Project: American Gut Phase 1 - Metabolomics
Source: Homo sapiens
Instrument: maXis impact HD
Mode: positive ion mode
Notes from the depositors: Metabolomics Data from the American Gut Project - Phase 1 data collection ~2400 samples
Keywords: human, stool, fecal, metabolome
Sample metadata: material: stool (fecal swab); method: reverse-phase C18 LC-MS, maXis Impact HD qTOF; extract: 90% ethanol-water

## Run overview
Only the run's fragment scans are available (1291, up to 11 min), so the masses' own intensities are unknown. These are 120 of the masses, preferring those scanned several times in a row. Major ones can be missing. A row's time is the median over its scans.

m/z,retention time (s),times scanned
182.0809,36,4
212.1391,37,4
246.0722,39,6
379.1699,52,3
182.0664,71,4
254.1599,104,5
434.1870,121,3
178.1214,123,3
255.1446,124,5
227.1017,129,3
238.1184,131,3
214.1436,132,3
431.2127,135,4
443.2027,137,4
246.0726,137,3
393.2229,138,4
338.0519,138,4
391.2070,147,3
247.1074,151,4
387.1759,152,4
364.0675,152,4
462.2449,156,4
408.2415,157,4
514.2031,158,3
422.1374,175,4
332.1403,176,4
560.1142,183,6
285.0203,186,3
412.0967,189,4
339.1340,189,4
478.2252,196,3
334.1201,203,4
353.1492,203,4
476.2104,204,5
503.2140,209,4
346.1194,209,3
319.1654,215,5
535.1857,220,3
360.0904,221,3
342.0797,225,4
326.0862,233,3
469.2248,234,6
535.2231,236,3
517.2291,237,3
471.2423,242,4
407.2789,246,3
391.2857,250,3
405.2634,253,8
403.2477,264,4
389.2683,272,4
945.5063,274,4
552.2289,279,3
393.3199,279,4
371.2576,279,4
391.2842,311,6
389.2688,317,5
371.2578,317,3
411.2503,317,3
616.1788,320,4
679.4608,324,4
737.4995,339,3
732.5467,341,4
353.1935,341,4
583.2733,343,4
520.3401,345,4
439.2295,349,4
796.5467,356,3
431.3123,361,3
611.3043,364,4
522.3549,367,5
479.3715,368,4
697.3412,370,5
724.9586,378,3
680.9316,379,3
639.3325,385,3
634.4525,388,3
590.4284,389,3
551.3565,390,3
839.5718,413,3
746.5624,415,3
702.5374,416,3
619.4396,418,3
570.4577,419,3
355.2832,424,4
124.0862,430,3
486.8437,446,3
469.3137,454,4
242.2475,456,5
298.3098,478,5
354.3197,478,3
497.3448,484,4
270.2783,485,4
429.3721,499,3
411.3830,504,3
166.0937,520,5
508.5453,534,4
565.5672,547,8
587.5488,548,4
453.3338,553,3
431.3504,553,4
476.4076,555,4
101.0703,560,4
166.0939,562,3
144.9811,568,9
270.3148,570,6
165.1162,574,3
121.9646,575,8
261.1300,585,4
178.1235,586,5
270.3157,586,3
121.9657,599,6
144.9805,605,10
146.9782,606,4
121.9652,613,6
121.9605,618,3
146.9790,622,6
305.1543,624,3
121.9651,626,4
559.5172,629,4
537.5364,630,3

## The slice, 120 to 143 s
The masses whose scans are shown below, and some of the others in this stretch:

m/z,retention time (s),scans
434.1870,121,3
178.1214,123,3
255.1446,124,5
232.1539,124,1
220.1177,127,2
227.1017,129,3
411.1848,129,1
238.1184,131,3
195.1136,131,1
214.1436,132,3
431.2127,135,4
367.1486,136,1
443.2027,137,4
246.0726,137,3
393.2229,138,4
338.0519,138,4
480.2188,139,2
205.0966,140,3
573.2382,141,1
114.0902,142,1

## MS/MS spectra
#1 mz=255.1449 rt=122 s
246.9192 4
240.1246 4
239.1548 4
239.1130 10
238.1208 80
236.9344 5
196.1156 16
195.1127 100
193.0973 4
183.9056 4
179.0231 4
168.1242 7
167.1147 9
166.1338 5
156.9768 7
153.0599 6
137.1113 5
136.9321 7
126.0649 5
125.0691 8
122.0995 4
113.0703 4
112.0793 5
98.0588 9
Tentative composition C11H19N4O3+. A better scan would help confirm this.
Peak formulas, by exact mass:
113.0703 = C5H9N2O+ (C6H10N2O2 lost)
166.1338 = C9H16N3+ (C2H3NO3 lost)
195.1127 = C10H15N2O2+ (CH4N2O lost)
239.1130 = C10H15N4O3+ (CH4 lost)

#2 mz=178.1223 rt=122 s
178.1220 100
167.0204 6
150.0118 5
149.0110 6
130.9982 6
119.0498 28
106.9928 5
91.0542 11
Ion formula C11H16NO+; adduct and structure open.
Peak formulas, by exact mass:
91.0542 = C7H7+ (C4H9NO lost)
119.0498 = C8H7O+ (C3H9N lost)
178.1220 = precursor
Ranked candidates for C11H16NO [M]+:
trimethyl(phenacyl)azanium, C[N+](C)(C)CC(=O)c1ccccc1, p=0.16
trimethyl-(4-methylbenzoyl)azanium, Cc1ccc(C(=O)[N+](C)(C)C)cc1, p=0.10
(2-formylphenyl)methyl-trimethylazanium, C[N+](C)(C)Cc1ccccc1C=O, p=0.09
[(E)-2-(4-hydroxyphenyl)ethenyl]-trimethylazanium, C[N+](C)(C)C=Cc1ccc(O)cc1, p=0.04
none of these, p=0.61

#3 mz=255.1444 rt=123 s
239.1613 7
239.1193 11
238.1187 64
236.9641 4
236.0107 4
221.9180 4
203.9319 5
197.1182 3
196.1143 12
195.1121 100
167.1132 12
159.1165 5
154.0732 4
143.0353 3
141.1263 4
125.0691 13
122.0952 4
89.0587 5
Likely formula C11H18N4O3 ([M+H]+, ion C11H19N4O3+). A better scan would help confirm this.
Peak formulas, by exact mass:
122.0952 = C8H12N+ (C3H7N3O3 lost)
167.1132 = C4H15N4O3+ (C7H4 lost)
195.1121 = C10H15N2O2+ (CH4N2O lost)
238.1187 = C11H16N3O3+ (NH3 lost)
Ranked candidates for C11H18N4O3 [M+H]+:
NC(=O)NCCCC1NC(=O)C2CCCN2C1=O (in silico), p=0.20
none of these, p=0.80

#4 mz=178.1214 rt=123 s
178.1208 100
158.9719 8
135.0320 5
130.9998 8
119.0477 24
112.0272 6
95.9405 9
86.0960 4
Precursor loses C3H9N to 119.0477. Small ions: 86.0960 C5H12N+.

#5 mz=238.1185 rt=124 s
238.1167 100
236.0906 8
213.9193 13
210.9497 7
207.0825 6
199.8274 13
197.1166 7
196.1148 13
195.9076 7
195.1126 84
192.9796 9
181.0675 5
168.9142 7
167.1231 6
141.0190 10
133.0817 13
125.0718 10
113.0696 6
Ion formula C11H16N3O3+; adduct and structure open. This ion alone may not settle the call.
Peak formulas, by exact mass:
195.1126 = C10H15N2O2+ (HNCO lost)
238.1167 = precursor

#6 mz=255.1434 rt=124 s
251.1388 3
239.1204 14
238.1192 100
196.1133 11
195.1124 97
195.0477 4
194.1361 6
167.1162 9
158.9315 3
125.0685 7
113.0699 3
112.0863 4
Likely formula C11H18N4O3 ([M+H]+, ion C11H19N4O3+).
Peak formulas, by exact mass:
112.0863 = C5H10N3+ (C6H9NO3 lost)
195.1124 = C10H15N2O2+ (CH4N2O lost)
238.1192 = C11H16N3O3+ (NH3 lost)
Ranked candidates for C11H18N4O3 [M+H]+:
NC(=O)NCCCC1NC(=O)C2CCCN2C1=O (in silico), p=0.22
none of these, p=0.78

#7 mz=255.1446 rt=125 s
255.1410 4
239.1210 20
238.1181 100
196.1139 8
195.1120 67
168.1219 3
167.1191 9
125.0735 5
Tentative composition C11H19N4O3+. A better scan would help confirm this.
Peak formulas, by exact mass:
195.1120 = C10H15N2O2+ (CH4N2O lost)
238.1181 = C11H16N3O3+ (NH3 lost)

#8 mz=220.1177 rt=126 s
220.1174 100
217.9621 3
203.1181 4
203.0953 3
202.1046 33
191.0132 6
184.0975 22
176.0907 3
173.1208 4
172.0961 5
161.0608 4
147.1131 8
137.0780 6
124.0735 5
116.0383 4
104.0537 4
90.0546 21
Ion formula C9H18NO5+; adduct and structure open. A better scan would help confirm this.

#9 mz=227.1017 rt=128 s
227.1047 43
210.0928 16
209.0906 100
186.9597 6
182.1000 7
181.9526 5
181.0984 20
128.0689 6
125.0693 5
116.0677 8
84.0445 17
[M+H]+ of C10H14N2O4; a weak lead is Cyclo(Pro-Glu), O=C(O)CCC1NC(=O)C2CCCN2C1=O or something close to it. Likely class: Carboxylic acids and derivatives. A better scan would help confirm this.
Peak formulas, by exact mass:
84.0445 = C4H6NO+ (C6H9NO3 lost)
209.0906 = C10H13N2O3+ (H2O lost)
227.1047 = precursor

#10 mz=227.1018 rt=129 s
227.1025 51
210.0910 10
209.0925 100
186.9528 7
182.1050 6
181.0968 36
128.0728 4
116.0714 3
[M+H]+ of C10H14N2O4; a weak lead is Cyclo(Pro-Glu), O=C(O)CCC1NC(=O)C2CCCN2C1=O or something close to it. Likely class: Carboxylic acids and derivatives.
Peak formulas, by exact mass:
181.0968 = C9H13N2O2+ (CH2O2 lost)
209.0925 = C10H13N2O3+ (H2O lost)
227.1025 = precursor

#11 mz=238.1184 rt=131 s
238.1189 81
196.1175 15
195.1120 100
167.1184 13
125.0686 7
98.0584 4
Ion formula C11H16N3O3+; adduct and structure open. This ion alone may not settle the call.
Peak formulas, by exact mass:
167.1184 = C9H15N2O+ (C2HNO2 lost)
195.1120 = C10H15N2O2+ (HNCO lost)
238.1189 = precursor

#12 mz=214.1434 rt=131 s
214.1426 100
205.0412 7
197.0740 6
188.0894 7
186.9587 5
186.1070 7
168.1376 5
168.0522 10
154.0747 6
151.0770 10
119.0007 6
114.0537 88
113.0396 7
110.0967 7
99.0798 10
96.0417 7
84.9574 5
Tentative composition C11H20NO3+.

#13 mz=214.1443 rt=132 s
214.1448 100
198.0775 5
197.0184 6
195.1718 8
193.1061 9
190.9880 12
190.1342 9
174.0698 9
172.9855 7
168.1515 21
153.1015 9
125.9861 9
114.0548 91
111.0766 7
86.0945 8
Tentative composition C11H20NO3+.
Peak formulas, by exact mass:
114.0548 = C5H8NO2+ (C6H12O lost)
214.1448 = precursor

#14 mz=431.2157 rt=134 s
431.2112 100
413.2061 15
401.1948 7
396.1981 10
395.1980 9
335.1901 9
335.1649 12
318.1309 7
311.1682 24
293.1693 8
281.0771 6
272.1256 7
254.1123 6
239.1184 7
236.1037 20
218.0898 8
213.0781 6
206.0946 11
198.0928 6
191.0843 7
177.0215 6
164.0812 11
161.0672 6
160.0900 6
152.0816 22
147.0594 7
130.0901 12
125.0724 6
Tentative composition C18H31N4O8+. A better scan would help confirm this.
Peak formulas, by exact mass:
152.0816 = C7H10N3O+
161.0672 = C4H9N4O3+
164.0812 = C8H10N3O+
191.0843 = C15H11+
206.0946 = C12H14O3+•
213.0781 = C13H11NO2+•
239.1184 = C15H15N2O+
254.1123 = C11H16N3O4+ (C7H15NO4 lost)
272.1256 = C13H20O6+•
293.1693 = C12H25N2O6+ (C6H6N2O2 lost)
335.1901 = C13H27N4O6+ (C5H4O2 lost)
396.1981 = C18H28N4O6+•
431.2112 = precursor

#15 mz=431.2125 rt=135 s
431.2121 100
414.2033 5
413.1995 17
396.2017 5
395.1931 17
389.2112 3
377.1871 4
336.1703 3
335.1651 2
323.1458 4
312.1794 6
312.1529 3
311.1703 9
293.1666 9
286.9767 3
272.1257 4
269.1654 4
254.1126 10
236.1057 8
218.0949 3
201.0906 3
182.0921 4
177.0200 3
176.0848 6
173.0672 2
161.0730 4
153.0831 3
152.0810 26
Likely formula C18H30N4O8 ([M+H]+, ion C18H31N4O8+). A better scan would help confirm this.
Peak formulas, by exact mass:
152.0810 = C7H10N3O+
173.0672 = C5H9N4O3+
182.0921 = C8H12N3O2+
201.0906 = C13H13O2+
218.0949 = C16H12N+
236.1057 = C16H14NO+
254.1126 = C11H16N3O4+ (C7H15NO4 lost)
269.1654 = C17H21N2O+
272.1257 = C13H20O6+•
312.1794 = C16H26NO5+ (C2H5N3O3 lost)
323.1458 = C12H23N2O8+ (C6H8N2 lost)
395.1931 = C18H27N4O6+ (2 H2O lost)
396.2017 = C18H28N4O6+•
431.2121 = precursor

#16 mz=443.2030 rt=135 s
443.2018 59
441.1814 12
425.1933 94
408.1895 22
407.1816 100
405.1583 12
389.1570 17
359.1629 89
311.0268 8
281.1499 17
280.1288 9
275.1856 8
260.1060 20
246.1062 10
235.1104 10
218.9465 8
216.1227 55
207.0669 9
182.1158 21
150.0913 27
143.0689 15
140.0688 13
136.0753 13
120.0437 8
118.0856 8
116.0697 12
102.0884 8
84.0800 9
Likely formula C20H30N2O9 ([M+H]+, ion C20H31N2O9+). A better scan would help confirm this.
Peak formulas, by exact mass:
84.0800 = C5H10N+
116.0697 = C5H10NO2+
118.0856 = C5H12NO2+
120.0437 = C7H6NO+
136.0753 = C8H10NO+
150.0913 = C9H12NO+
216.1227 = C10H18NO4+
235.1104 = C17H15O+
275.1856 = C14H27O5+ (C6H4N2O4 lost)
281.1499 = C14H21N2O4+ (C6H10O5 lost)
389.1570 = C16H25N2O9+ (C4H6 lost)
407.1816 = C20H27N2O7+ (2 H2O lost)
408.1895 = C20H28N2O7+•
425.1933 = C20H29N2O8+ (H2O lost)
443.2018 = precursor
Ranked candidates for C20H30N2O9 [M+H]+:
CC(C)C(NCC1(O)OCC(O)C(O)C1O)C(=O)NC(Cc1ccc(O)cc1)C(=O)O, p=0.12
CC(C)C(NCC(=O)C(O)C(O)C(O)CO)C(=O)NC(Cc1ccc(O)cc1)C(=O)O (in silico), p=0.06
none of these, p=0.82

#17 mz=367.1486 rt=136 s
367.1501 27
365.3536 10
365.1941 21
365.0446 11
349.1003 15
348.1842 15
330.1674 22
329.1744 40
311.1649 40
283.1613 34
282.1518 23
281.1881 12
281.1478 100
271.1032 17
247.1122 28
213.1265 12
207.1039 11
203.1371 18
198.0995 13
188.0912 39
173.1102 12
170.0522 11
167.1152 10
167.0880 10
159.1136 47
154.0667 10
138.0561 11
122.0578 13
Tentative composition C17H23N2O7+. A better scan would help confirm this.

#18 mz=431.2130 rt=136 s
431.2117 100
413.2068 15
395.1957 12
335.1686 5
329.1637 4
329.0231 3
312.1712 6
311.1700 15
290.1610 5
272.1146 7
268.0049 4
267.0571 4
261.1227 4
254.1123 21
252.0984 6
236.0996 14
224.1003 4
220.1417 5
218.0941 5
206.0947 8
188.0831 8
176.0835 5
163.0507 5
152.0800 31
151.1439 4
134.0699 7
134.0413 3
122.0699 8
Tentative composition C18H31N4O8+. A better scan would help confirm this.

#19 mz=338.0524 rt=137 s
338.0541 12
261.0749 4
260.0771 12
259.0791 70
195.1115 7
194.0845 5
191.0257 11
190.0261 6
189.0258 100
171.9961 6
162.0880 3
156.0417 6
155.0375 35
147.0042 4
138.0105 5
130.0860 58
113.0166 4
[M+H]+ of C8H15N7O2S3: famotidine, NC(N)=Nc1nc(CSCCC(N)=NS(N)(=O)=O)cs1. Likely class: Azoles.
Peak formulas, by exact mass:
155.0375 = C5H7N4S+ (C3H9N3O2S2 lost)
189.0258 = C5H9N4S2+ (C3H7N3O2S lost)
191.0257 = C7H5N5S+•
259.0791 = C8H15N6S2+ (HNO2S lost)
338.0541 = precursor
Ranked candidates for C8H15N7O2S3 [M+H]+:
famotidine, NC(N)=Nc1nc(CSCCC(N)=NS(N)(=O)=O)cs1, p=0.91
none of these, p=0.09

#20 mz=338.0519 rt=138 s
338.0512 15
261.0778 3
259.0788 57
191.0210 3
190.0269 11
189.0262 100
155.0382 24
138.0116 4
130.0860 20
[M+H]+ of C8H15N7O2S3: famotidine, NC(N)=Nc1nc(CSCCC(N)=NS(N)(=O)=O)cs1. Likely class: Azoles.
Peak formulas, by exact mass:
155.0382 = C5H7N4S+ (C3H9N3O2S2 lost)
189.0262 = C5H9N4S2+ (C3H7N3O2S lost)
259.0788 = C8H15N6S2+ (HNO2S lost)
338.0512 = precursor
Ranked candidates for C8H15N7O2S3 [M+H]+:
famotidine, NC(N)=Nc1nc(CSCCC(N)=NS(N)(=O)=O)cs1, p=0.94
none of these, p=0.06

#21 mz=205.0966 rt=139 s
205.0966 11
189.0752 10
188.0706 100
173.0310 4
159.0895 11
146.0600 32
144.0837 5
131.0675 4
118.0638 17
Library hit: Tryptophan; C11H12N2O2; [M+H]+; NC(Cc1c[nH]c2ccccc12)C(=O)O. The isomer O=C(O)CNCc1c[nH]c2ccccc12 fits about as well. Compound class: Indoles and derivatives.
Peak formulas, by exact mass:
146.0600 = C9H8NO+ (C2H5NO lost)
188.0706 = C11H10NO2+ (NH3 lost)
205.0966 = precursor

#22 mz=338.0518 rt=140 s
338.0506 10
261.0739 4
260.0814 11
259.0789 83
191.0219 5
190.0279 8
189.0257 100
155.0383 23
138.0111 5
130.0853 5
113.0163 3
[M+H]+ of C8H15N7O2S3: famotidine, NC(N)=Nc1nc(CSCCC(N)=NS(N)(=O)=O)cs1. Likely class: Azoles.
Peak formulas, by exact mass:
138.0111 = C5H4N3S+
155.0383 = C5H7N4S+ (C3H9N3O2S2 lost)
189.0257 = C5H9N4S2+ (C3H7N3O2S lost)
259.0789 = C8H15N6S2+ (HNO2S lost)
338.0506 = precursor
Ranked candidates for C8H15N7O2S3 [M+H]+:
famotidine, NC(N)=Nc1nc(CSCCC(N)=NS(N)(=O)=O)cs1, p=0.94
none of these, p=0.06

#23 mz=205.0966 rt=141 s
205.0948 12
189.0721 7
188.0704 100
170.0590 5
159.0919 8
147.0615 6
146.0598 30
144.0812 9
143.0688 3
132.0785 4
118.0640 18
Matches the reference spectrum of Tryptophan. Formula C11H12N2O2, ion [M+H]+, structure NC(Cc1c[nH]c2ccccc12)C(=O)O. The spectrum does not separate it from O=C(O)CNCc1c[nH]c2ccccc12. Class: Organoheterocyclic compounds / Indoles and derivatives.
Peak formulas, by exact mass:
118.0640 = C8H8N+ (C3H5NO2 lost)
144.0812 = C10H10N+ (CH3NO2 lost)
146.0598 = C9H8NO+ (C2H5NO lost)
159.0919 = C10H11N2+ (CH2O2 lost)
170.0590 = C11H8NO+ (H2O + NH3 lost)
188.0704 = C11H10NO2+ (NH3 lost)
205.0948 = precursor

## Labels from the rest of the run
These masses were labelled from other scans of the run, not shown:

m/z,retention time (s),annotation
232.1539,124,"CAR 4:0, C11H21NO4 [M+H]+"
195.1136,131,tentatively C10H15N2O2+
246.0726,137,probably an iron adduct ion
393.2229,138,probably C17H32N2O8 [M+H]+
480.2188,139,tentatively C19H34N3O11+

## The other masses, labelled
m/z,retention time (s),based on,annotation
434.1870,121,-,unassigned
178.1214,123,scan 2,C11H16NO+
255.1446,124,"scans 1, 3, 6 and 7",probably C11H18N4O3 [M+H]+
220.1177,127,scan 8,probably C9H18NO5+
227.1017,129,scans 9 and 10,"tentatively Cyclo(Pro-Glu) or an isomer, C10H14N2O4 [M+H]+"
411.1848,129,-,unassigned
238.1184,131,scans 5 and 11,probably C11H16N3O3+
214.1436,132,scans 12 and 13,tentatively C11H20NO3+
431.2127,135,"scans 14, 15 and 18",probably C18H30N4O8 [M+H]+
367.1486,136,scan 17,tentatively C17H23N2O7+
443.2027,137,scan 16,probably C20H30N2O9 [M+H]+
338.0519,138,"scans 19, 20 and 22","famotidine, C8H15N7O2S3 [M+H]+"
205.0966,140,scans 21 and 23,"putatively Tryptophan or an isomer, C11H12N2O2 [M+H]+"
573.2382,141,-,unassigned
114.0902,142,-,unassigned